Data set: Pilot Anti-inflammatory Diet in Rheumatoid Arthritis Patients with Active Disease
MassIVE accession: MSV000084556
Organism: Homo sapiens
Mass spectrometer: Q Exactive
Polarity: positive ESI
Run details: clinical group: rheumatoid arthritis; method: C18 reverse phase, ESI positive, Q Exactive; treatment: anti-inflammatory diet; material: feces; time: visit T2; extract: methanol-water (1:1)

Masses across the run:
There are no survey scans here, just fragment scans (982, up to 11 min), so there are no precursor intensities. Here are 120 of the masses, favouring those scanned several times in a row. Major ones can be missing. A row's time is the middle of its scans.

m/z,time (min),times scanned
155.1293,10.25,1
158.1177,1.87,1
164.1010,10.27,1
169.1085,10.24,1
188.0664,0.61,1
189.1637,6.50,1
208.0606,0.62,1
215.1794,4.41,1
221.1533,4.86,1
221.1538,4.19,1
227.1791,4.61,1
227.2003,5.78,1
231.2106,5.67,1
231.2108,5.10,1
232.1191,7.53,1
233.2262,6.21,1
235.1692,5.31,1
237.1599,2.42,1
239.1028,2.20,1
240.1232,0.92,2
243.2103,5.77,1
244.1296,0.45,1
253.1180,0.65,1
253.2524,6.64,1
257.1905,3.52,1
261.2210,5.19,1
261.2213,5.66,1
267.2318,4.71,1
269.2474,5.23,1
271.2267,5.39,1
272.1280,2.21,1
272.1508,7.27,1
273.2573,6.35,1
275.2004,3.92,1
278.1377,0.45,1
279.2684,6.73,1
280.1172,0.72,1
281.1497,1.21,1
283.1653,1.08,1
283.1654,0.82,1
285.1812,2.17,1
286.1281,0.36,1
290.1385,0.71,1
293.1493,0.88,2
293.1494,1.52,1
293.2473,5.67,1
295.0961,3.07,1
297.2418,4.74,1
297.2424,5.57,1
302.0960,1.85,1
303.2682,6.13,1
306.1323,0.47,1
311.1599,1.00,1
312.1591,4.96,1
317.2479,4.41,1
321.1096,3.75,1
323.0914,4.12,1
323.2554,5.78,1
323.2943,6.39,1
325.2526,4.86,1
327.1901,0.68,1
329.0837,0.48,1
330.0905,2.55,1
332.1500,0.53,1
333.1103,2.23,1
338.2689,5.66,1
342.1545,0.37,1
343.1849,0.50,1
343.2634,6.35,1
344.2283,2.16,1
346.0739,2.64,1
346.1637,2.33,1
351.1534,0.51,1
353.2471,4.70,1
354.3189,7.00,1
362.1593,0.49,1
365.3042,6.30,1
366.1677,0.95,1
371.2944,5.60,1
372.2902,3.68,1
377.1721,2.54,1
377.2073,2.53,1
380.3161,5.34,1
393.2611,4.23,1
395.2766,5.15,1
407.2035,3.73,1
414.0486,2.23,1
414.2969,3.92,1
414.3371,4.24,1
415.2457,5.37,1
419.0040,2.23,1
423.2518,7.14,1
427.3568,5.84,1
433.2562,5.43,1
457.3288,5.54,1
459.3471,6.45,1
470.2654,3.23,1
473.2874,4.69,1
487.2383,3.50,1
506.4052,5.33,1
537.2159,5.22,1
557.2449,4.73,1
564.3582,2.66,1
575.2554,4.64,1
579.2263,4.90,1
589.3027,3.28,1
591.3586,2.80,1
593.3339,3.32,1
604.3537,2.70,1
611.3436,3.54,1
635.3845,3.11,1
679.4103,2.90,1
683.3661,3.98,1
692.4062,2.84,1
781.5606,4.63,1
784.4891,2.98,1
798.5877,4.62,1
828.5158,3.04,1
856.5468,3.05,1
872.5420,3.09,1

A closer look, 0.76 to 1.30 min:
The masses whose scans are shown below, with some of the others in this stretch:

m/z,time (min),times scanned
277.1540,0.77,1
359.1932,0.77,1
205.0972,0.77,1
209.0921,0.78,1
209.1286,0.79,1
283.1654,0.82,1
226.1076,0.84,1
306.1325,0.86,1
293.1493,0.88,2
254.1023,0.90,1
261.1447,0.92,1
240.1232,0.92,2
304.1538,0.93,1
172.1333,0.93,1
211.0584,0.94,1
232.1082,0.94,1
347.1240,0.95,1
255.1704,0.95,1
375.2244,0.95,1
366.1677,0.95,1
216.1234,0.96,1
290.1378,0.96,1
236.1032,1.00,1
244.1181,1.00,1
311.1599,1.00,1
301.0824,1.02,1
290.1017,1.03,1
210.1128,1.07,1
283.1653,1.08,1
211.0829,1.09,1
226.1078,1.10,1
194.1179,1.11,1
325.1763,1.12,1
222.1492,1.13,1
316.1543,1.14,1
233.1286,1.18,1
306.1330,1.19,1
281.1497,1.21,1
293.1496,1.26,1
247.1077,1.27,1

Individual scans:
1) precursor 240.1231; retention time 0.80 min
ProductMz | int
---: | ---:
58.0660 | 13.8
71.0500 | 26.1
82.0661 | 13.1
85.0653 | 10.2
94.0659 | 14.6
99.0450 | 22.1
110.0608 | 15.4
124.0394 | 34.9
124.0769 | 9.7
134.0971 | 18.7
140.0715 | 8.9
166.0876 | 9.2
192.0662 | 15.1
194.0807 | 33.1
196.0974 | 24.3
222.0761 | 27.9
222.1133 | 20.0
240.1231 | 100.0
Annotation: The ion is C12H18NO4+.
Peak formulas, by exact mass: 58.0660 C3H8N+; 71.0500 C4H7O+; 82.0661 C5H8N+; 85.0653 C5H9O+; 94.0659 C6H8N+; 99.0450 C5H7O2+; 110.0608 C6H8NO+; 124.0394 C6H6NO2+; 124.0769 C7H10NO+; 134.0971 C9H12N+; 140.0715 C7H10NO2+; 166.0876 C9H12NO2+ (loss of C3H6O2); 192.0662 C10H10NO3+; 194.0807 C10H12NO3+ (loss of C2H6O); 196.0974 C10H14NO3+ (loss of C2H4O); 222.1133 C12H16NO3+ (loss of H2O); 240.1231 precursor

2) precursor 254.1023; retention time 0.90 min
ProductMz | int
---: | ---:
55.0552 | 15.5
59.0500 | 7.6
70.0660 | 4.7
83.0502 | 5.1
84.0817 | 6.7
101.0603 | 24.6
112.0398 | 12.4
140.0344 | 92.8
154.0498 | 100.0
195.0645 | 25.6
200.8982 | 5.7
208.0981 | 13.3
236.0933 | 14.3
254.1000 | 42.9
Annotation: The ion is C12H16NO5+.
Peak formulas, by exact mass: 55.0552 C4H7+; 59.0500 C3H7O+; 70.0660 C4H8N+; 83.0502 C5H7O+; 84.0817 C5H10N+; 101.0603 C5H9O2+; 112.0398 C5H6NO2+; 140.0344 C6H6NO3+; 154.0498 C7H8NO3+; 208.0981 C11H14NO3+ (loss of CH2O2); 236.0933 C12H14NO4+ (loss of H2O); 254.1000 precursor

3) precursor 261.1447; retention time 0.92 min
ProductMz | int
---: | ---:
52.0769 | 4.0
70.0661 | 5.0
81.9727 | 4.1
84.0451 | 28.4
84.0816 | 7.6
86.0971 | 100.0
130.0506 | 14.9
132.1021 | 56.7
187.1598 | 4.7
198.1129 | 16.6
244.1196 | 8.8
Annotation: C11H20N2O5, seen as [M+H]+. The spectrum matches gamma-Glutamylleucine, CC(C)CC(N=C(O)CCC(N)C(=O)O)C(=O)O (MSI level 2). Regioisomers cannot be ruled out by MS2.
Peak formulas, by exact mass: 84.0451 C4H6NO+; 86.0971 C5H12N+; 130.0506 C5H8NO3+; 132.1021 C6H14NO2+; 198.1129 C10H16NO3+ (loss of CH5NO2)

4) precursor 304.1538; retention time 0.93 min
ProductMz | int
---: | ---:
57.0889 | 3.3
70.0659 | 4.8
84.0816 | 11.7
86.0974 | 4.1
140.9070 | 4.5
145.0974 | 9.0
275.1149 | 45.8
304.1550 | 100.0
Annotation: Likely formula C17H21NO4 ([M+H]+, ion C17H22NO4+). This scan alone may not settle the call.
Possible structures for C17H21NO4 [M+H]+ (probability): Hydromorphinol, CN1CCC23c4c5ccc(O)c4OC2C(O)CCC3(O)C1C5 29%; nor-6-Oxycodol, COc1ccc2c3c1OC1C(O)CCC4(O)C(C2)NCCC314 12%; Oc1ccc2c3c1OC1C(O)CCC4(O)C(C2)NCCCC314 6%; COc1ccc2c(c1O)C13CCNC(C2)C1(O)C=CC(O)C3 4%; not listed 49%
Peak formulas, by exact mass: 70.0659 C4H8N+; 84.0816 C5H10N+; 86.0974 C5H12N+; 275.1149 C15H17NO4+•; 304.1550 precursor

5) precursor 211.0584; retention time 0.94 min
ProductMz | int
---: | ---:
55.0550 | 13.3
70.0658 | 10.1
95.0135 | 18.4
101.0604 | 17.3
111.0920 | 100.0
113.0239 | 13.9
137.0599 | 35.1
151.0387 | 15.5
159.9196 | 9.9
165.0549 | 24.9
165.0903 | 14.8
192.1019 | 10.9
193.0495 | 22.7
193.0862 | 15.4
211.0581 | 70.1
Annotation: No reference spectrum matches. Formula: undetermined. Neutral losses: H2O to 193.0495, C2H4O2 to 151.0387. Fragments with one fitting formula: 113.0239 C5H5O3+, 101.0604 C5H9O2+.

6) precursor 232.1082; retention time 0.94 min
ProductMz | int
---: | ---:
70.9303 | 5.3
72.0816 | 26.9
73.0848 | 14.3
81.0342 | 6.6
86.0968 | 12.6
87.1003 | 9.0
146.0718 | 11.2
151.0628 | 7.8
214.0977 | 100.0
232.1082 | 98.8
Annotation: Likely formula C12H13N3O2 ([M+H]+, ion C12H14N3O2+).
Peak formulas, by exact mass: 72.0816 C4H10N+; 81.0342 C5H5O+; 146.0718 C8H8N3+ (loss of C4H6O2); 214.0977 C12H12N3O+ (loss of H2O); 232.1082 precursor

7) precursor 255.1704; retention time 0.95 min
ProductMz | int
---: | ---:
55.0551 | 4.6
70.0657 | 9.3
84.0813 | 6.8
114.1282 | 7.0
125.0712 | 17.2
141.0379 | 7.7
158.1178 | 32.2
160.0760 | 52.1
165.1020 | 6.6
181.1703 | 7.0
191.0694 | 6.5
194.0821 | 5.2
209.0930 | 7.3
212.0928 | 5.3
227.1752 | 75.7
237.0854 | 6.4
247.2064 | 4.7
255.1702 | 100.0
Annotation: Ion formula probably C13H23N2O3+.
Peak formulas, by exact mass: 55.0551 C4H7+; 70.0657 C4H8N+; 84.0813 C5H10N+; 114.1282 C7H16N+; 125.0712 C6H9N2O+; 158.1178 C8H16NO2+ (loss of C5H7NO); 160.0760 C10H10NO+; 165.1020 C9H13N2O+ (loss of C4H10O2); 181.1703 C11H21N2+ (loss of C2H2O3); 227.1752 C12H23N2O2+ (loss of CO); 255.1702 precursor

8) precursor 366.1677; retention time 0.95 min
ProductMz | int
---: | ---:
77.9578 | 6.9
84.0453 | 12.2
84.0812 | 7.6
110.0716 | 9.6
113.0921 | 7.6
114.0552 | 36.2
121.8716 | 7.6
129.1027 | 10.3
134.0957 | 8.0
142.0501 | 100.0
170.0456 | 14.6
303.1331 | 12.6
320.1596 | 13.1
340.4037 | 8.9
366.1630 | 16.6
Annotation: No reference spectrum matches. Formula: undetermined. Fragments with one fitting formula: 142.0501 C6H8NO3+, 129.1027 C6H13N2O+, 114.0552 C5H8NO2+, 110.0716 C5H8N3+, 84.0812 C5H10N+.

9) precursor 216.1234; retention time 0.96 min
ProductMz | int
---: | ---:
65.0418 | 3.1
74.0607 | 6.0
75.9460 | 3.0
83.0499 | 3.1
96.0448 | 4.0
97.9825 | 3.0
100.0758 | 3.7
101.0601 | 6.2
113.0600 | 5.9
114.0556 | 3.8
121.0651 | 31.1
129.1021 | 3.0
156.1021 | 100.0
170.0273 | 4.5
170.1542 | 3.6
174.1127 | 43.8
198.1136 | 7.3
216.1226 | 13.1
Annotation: Likely formula C10H17NO4 ([M+H]+, ion C10H18NO4+).
Peak formulas, by exact mass: 74.0607 C3H8NO+; 96.0448 C5H6NO+; 101.0601 C5H9O2+; 113.0600 C6H9O2+; 121.0651 C8H9O+; 156.1021 C8H14NO2+ (loss of C2H4O2); 174.1127 C8H16NO3+ (loss of C2H2O); 198.1136 C10H16NO3+ (loss of H2O); 216.1226 precursor

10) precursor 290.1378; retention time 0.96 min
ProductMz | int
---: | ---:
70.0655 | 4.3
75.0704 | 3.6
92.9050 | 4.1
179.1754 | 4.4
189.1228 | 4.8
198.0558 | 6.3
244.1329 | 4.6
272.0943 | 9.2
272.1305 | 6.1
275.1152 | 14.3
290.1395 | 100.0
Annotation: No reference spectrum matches. Formula: undetermined. Neutral losses: CH2O2 to 244.1329. Fragments with one fitting formula: 70.0655 C4H8N+. Commonly read as 70.0655 (proline immonium), though other structures fit.

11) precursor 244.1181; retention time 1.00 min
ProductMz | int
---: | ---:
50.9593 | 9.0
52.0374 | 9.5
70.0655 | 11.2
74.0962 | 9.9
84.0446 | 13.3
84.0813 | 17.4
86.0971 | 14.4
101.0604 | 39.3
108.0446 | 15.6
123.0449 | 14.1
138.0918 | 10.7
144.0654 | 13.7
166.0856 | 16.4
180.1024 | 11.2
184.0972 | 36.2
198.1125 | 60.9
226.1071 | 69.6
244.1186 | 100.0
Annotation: Comes out with scan 3, and together they fit one molecule, C11H20N2O5, as [M+H]+ there and [M+H-NH3]+ here. That would make the ion C11H18NO5+.
Peak formulas, by exact mass: 70.0655 C4H8N+; 74.0962 C4H12N+; 84.0446 C4H6NO+; 84.0813 C5H10N+; 86.0971 C5H12N+; 101.0604 C5H9O2+; 108.0446 C6H6NO+; 123.0449 C7H7O2+; 138.0918 C8H12NO+; 144.0654 C6H10NO3+; 180.1024 C10H14NO2+ (loss of CH2O2 + H2O); 184.0972 C9H14NO3+ (loss of C2H4O2); 198.1125 C10H16NO3+ (loss of CH2O2); 226.1071 C11H16NO4+ (loss of H2O); 244.1186 precursor

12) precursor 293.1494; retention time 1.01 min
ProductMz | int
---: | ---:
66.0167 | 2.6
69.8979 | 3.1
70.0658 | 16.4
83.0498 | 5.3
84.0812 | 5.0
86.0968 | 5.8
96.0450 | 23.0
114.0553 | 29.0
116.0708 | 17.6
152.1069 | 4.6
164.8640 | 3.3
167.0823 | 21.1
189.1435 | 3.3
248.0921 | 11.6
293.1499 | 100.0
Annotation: The ion is C15H21N2O4+. Likely class: Carboxylic acids and derivatives.
Possible structures for C15H20N2O4 [M+H]+ (probability): O=C(O)C1CCCN1C(=O)CCCCn1ccccc1=O 18%; not listed 82%
Peak formulas, by exact mass: 70.0658 C4H8N+; 83.0498 C5H7O+; 84.0812 C5H10N+; 86.0968 C5H12N+; 96.0450 C5H6NO+; 114.0553 C5H8NO2+; 116.0708 C5H10NO2+; 152.1069 C9H14NO+; 167.0823 C8H11N2O2+; 248.0921 C13H14NO4+ (loss of C2H7N); 293.1499 precursor

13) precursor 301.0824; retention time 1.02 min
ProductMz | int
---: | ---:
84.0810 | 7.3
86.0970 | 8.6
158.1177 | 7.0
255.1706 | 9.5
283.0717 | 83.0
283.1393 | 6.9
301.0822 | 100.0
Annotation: Likely formula C15H12N2O5 ([M+H]+, ion C15H13N2O5+).
Possible structures for C15H12N2O5 [M+H]+ (probability): CN(C)c1ccc2nc3c(C(=O)O)cc(=O)c(O)c-3oc2c1 35%; CC(=O)c1cc(N=Nc2ccc(O)c(C(=O)O)c2)ccc1O 9%; 5-[[4-(carboxymethyl)phenyl]diazenyl]-2-hydroxybenzoic acid, O=C(O)Cc1ccc(N=Nc2ccc(O)c(C(=O)O)c2)cc1 7%; not listed 49%
Peak formulas, by exact mass: 283.0717 C15H11N2O4+ (loss of H2O); 301.0822 precursor

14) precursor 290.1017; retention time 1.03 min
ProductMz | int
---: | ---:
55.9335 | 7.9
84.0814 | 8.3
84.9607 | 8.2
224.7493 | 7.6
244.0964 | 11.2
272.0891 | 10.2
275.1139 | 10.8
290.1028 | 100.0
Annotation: Ion formula probably C15H16NO5+. This scan alone may not settle the call.

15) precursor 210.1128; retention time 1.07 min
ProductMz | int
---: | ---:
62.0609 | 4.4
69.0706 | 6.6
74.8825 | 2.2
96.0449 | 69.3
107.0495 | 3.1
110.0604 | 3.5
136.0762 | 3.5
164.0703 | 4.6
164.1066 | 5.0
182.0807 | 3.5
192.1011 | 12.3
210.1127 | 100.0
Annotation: Ion formula probably C11H16NO3+.
Possible structures for C11H15NO3 [M+H]+ (probability): 6-(4-oxo-1-pyridinyl)hexanoic acid, O=C(O)CCCCCn1ccc(=O)cc1 11%; 6-pyridin-3-yloxyhexanoic acid, O=C(O)CCCCCOc1cccnc1 5%; not listed 84%
Peak formulas, by exact mass: 62.0609 C2H8NO+; 69.0706 C5H9+; 96.0449 C5H6NO+; 107.0495 C7H7O+; 110.0604 C6H8NO+; 136.0762 C8H10NO+ (loss of C3H6O2); 164.0703 C9H10NO2+ (loss of C2H6O); 164.1066 C10H14NO+ (loss of CH2O2); 182.0807 C9H12NO3+ (loss of C2H4); 210.1127 precursor

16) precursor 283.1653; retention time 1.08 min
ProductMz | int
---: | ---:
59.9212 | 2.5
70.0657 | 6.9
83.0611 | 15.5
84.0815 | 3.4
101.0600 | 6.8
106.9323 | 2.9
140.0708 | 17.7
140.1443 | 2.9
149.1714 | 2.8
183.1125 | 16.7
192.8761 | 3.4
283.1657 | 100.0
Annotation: Ion formula probably C14H23N2O4+.
Possible structures for C14H22N2O4 [M+H]+ (probability): CC(C)(C)OC(=O)N1CCC2(CC1)CNC(=O)CC2=O 11%; not listed 89%
Peak formulas, by exact mass: 70.0657 C4H8N+; 83.0611 C4H7N2+; 84.0815 C5H10N+; 101.0600 C5H9O2+; 140.0708 C7H10NO2+; 140.1443 C9H18N+; 183.1125 C9H15N2O2+; 283.1657 precursor

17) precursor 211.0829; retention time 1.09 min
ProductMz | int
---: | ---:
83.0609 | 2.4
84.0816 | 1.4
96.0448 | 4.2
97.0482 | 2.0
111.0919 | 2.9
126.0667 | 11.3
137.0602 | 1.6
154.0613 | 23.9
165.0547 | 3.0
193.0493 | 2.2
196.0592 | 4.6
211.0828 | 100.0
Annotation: Likely 1,3,7-trimethyluric acid, Cn1c(=O)c2c(nc(O)n2C)n(C)c1=O (C8H10N4O3, [M+H]+).
Possible structures for C8H10N4O3 [M+H]+ (probability): 1,3,7-trimethyluric acid, Cn1c(=O)c2c(nc(O)n2C)n(C)c1=O 82%; 1,7,9-trimethyl-3H-purine-2,6,8-trione, Cn1c(=O)[nH]c2c(c1=O)n(C)c(=O)n2C 4%; not listed 14%
Peak formulas, by exact mass: 83.0609 C4H7N2+; 84.0816 C5H10N+; 96.0448 C5H6NO+; 111.0919 C6H11N2+ (loss of C2N2O3); 126.0667 C5H8N3O+ (loss of C3H3NO2); 154.0613 C6H8N3O2+ (loss of C2H3NO); 196.0592 C7H8N4O3+•; 211.0828 precursor

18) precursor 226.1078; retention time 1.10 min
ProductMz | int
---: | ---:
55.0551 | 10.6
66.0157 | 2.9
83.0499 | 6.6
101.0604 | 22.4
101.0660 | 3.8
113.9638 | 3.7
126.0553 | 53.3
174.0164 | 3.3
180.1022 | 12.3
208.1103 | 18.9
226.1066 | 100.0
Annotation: Likely formula C11H15NO4 ([M+H]+, ion C11H16NO4+).
Possible structures for C11H15NO4 [M+H]+ (probability): 5-(3-hydroxy-2-methyl-4-oxo-1-pyridinyl)pentanoic acid, Cc1c(O)c(=O)ccn1CCCCC(=O)O 17%; not listed 83%
Peak formulas, by exact mass: 55.0551 C4H7+; 83.0499 C5H7O+; 101.0604 C5H9O2+; 126.0553 C6H8NO2+; 180.1022 C10H14NO2+ (loss of CH2O2); 226.1066 precursor

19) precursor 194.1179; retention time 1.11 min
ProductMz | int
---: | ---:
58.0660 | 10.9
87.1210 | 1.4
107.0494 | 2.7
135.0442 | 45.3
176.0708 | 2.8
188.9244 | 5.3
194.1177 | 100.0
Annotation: Tentatively (4-carboxyphenyl)methyl-trimethylazanium, C[N+](C)(C)Cc1ccc(C(=O)O)cc1 (C11H16NO2, [M]+).
Possible structures for C11H16NO2 [M]+ (probability): (4-carboxyphenyl)methyl-trimethylazanium, C[N+](C)(C)Cc1ccc(C(=O)O)cc1 57%; (3-carboxyphenyl)methyl-trimethylazanium, C[N+](C)(C)Cc1cccc(C(=O)O)c1 6%; not listed 37%
Peak formulas, by exact mass: 58.0660 C3H8N+; 107.0494 C7H7O+ (loss of C4H9NO); 135.0442 C8H7O2+ (loss of C3H9N); 194.1177 precursor

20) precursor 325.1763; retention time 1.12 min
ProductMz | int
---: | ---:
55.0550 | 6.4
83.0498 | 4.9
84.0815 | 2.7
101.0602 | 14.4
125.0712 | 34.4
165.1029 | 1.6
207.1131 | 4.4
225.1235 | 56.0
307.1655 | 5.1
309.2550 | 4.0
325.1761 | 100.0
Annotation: Ion formula probably C16H25N2O5+. This spectrum alone may not be enough to confirm it.
Peak formulas, by exact mass: 55.0550 C4H7+; 83.0498 C5H7O+; 84.0815 C5H10N+; 101.0602 C5H9O2+; 125.0712 C6H9N2O+; 207.1131 C11H15N2O2+; 225.1235 C11H17N2O3+; 307.1655 C16H23N2O4+ (loss of H2O); 325.1761 precursor

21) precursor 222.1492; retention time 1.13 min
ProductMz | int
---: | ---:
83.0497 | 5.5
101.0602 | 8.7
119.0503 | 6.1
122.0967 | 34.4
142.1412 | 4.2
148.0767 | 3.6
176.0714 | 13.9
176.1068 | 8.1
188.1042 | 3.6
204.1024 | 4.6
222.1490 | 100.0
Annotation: The ion is C13H20NO2+.
Peak formulas, by exact mass: 83.0497 C5H7O+; 101.0602 C5H9O2+; 119.0503 C8H7O+; 122.0967 C8H12N+; 148.0767 C9H10NO+ (loss of C4H10O); 176.1068 C11H14NO+ (loss of C2H6O); 222.1490 precursor

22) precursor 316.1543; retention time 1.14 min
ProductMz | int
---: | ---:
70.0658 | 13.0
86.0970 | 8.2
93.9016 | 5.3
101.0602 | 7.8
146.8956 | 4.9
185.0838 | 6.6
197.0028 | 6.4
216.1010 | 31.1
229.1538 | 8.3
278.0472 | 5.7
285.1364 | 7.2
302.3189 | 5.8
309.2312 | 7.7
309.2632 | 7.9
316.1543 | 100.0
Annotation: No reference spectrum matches. Formula: undetermined. Fragments with one fitting formula: 101.0602 C5H9O2+, 86.0970 C5H12N+, 70.0658 C4H8N+. Commonly read as 86.0970 (leucine or isoleucine immonium), 70.0658 (proline immonium), though other structures fit.

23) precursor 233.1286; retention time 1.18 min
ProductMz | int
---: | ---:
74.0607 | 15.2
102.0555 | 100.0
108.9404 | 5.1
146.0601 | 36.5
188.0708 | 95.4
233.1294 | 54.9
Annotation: Tentatively 2-(dimethylamino)-3-(1H-indol-3-yl)propanoic acid, CN(C)C(Cc1c[nH]c2ccccc12)C(=O)O (C13H16N2O2, [M+H]+).
Possible structures for C13H16N2O2 [M+H]+ (probability): 2-(dimethylamino)-3-(1H-indol-3-yl)propanoic acid, CN(C)C(Cc1c[nH]c2ccccc12)C(=O)O 53%; not listed 47%
Peak formulas, by exact mass: 74.0607 C3H8NO+; 102.0555 C4H8NO2+; 146.0601 C9H8NO+ (loss of C4H9NO); 188.0708 C11H10NO2+ (loss of C2H7N); 233.1294 precursor

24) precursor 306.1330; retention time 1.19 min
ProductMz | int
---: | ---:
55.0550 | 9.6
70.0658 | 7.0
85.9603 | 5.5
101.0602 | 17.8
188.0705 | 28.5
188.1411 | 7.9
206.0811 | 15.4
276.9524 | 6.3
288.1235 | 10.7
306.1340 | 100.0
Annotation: Ion formula probably C16H20NO5+.
Peak formulas, by exact mass: 55.0550 C4H7+; 70.0658 C4H8N+; 101.0602 C5H9O2+; 188.0705 C11H10NO2+; 206.0811 C11H12NO3+; 288.1235 C16H18NO4+ (loss of H2O); 306.1340 precursor

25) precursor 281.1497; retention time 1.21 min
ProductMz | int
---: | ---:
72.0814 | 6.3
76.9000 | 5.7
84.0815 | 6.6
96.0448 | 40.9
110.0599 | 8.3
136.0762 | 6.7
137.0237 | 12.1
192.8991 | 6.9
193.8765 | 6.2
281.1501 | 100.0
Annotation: Ion formula probably C14H21N2O4+. This scan alone may not settle the call.
Peak formulas, by exact mass: 72.0814 C4H10N+; 84.0815 C5H10N+; 96.0448 C5H6NO+; 110.0599 C6H8NO+; 136.0762 C8H10NO+; 137.0237 C7H5O3+; 281.1501 precursor

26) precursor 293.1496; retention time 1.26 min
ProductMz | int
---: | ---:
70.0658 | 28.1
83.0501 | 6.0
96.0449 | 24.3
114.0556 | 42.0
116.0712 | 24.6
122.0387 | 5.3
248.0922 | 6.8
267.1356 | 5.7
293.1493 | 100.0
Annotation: Ion formula probably C15H21N2O4+. This scan alone may not settle the call.
Peak formulas, by exact mass: 70.0658 C4H8N+; 83.0501 C5H7O+; 96.0449 C5H6NO+; 114.0556 C5H8NO2+; 116.0712 C5H10NO2+; 248.0922 C13H14NO4+ (loss of C2H7N); 267.1356 C13H19N2O4+ (loss of C2H2); 293.1493 precursor

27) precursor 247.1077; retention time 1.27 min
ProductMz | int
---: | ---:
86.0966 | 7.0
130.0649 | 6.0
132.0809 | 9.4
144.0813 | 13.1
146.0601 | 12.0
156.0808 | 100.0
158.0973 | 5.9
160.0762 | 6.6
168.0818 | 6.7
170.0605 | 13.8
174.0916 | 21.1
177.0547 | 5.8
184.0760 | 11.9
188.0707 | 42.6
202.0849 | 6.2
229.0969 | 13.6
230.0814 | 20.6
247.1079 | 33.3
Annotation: Likely formula C13H14N2O3 ([M+H]+, ion C13H15N2O3+).
Possible structures for C13H14N2O3 [M+H]+ (probability): O=C(O)C1Cc2c([nH]c3ccccc23)C(CO)N1 43%; 2-amino-5-(1H-indol-3-yl)-4-oxopentanoic acid, NC(CC(=O)Cc1c[nH]c2ccccc12)C(=O)O 4%; not listed 53%
Peak formulas, by exact mass: 130.0649 C9H8N+; 132.0809 C9H10N+; 144.0813 C10H10N+; 146.0601 C9H8NO+; 156.0808 C11H10N+ (loss of C2H5NO3); 158.0973 C11H12N+ (loss of C2H3NO3); 160.0762 C10H10NO+ (loss of C3H5NO2); 168.0818 C12H10N+ (loss of CH5NO3); 170.0605 C11H8NO+ (loss of C2H7NO2); 174.0916 C11H12NO+ (loss of C2H3NO2); 177.0547 C10H9O3+ (loss of C3H6N2); 184.0760 C12H10NO+ (loss of CH5NO2); 188.0707 C11H10NO2+ (loss of C2H5NO); 229.0969 C13H13N2O2+ (loss of H2O); 230.0814 C13H12NO3+ (loss of NH3); 247.1079 precursor

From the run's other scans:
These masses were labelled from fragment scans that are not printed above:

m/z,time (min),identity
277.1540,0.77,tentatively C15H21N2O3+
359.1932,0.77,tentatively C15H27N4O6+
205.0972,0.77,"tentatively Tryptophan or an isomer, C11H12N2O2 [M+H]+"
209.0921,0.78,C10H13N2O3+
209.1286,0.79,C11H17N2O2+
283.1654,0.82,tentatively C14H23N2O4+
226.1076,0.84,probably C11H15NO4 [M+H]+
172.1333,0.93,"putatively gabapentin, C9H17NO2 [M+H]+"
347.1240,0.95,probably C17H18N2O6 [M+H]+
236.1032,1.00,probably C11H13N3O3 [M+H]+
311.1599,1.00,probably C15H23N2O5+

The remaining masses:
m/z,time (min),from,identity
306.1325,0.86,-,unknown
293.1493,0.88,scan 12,C15H21N2O4+
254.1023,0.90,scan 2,C12H16NO5+
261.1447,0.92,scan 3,"putatively gamma-Glutamylleucine or an isomer, C11H20N2O5 [M+H]+"
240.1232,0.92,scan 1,C12H18NO4+
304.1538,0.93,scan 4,probably C17H21NO4 [M+H]+
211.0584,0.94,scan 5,unknown
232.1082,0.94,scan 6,probably C12H13N3O2 [M+H]+
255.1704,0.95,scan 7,tentatively C13H23N2O3+
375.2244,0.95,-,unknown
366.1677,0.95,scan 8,unknown
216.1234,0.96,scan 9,probably C10H17NO4 [M+H]+
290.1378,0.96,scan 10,unknown
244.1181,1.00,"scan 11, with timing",probably [M+H-NH3]+ of the molecule that gives 261.1447 (putatively gamma-Glutamylleucine or an isomer)
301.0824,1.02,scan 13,probably C15H12N2O5 [M+H]+
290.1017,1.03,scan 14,tentatively C15H16NO5+
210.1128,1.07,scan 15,tentatively C11H16NO3+
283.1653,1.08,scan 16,tentatively C14H23N2O4+
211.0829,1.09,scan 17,"likely 1,3,7-trimethyluric acid, C8H10N4O3 [M+H]+"
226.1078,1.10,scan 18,probably C11H15NO4 [M+H]+
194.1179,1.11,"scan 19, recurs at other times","tentatively (4-carboxyphenyl)methyl-trimethylazanium, C11H16NO2 [M]+, usually a lab contaminant (perhaps background, or a peak's tail)"
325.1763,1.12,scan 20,tentatively C16H25N2O5+
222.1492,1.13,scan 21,C13H20NO2+
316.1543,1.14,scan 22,unknown
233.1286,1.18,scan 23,"tentatively 2-(dimethylamino)-3-(1H-indol-3-yl)propanoic acid, C13H16N2O2 [M+H]+"
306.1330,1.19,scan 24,tentatively C16H20NO5+
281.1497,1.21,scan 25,tentatively C14H21N2O4+
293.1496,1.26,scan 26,tentatively C15H21N2O4+
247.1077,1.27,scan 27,probably C13H14N2O3 [M+H]+

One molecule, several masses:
- At 0.92 min, 2 masses probably come from one molecule, putatively gamma-Glutamylleucine or an isomer (C11H20N2O5): 261.1447 [M+H]+ and 244.1181 [M+H-NH3]+.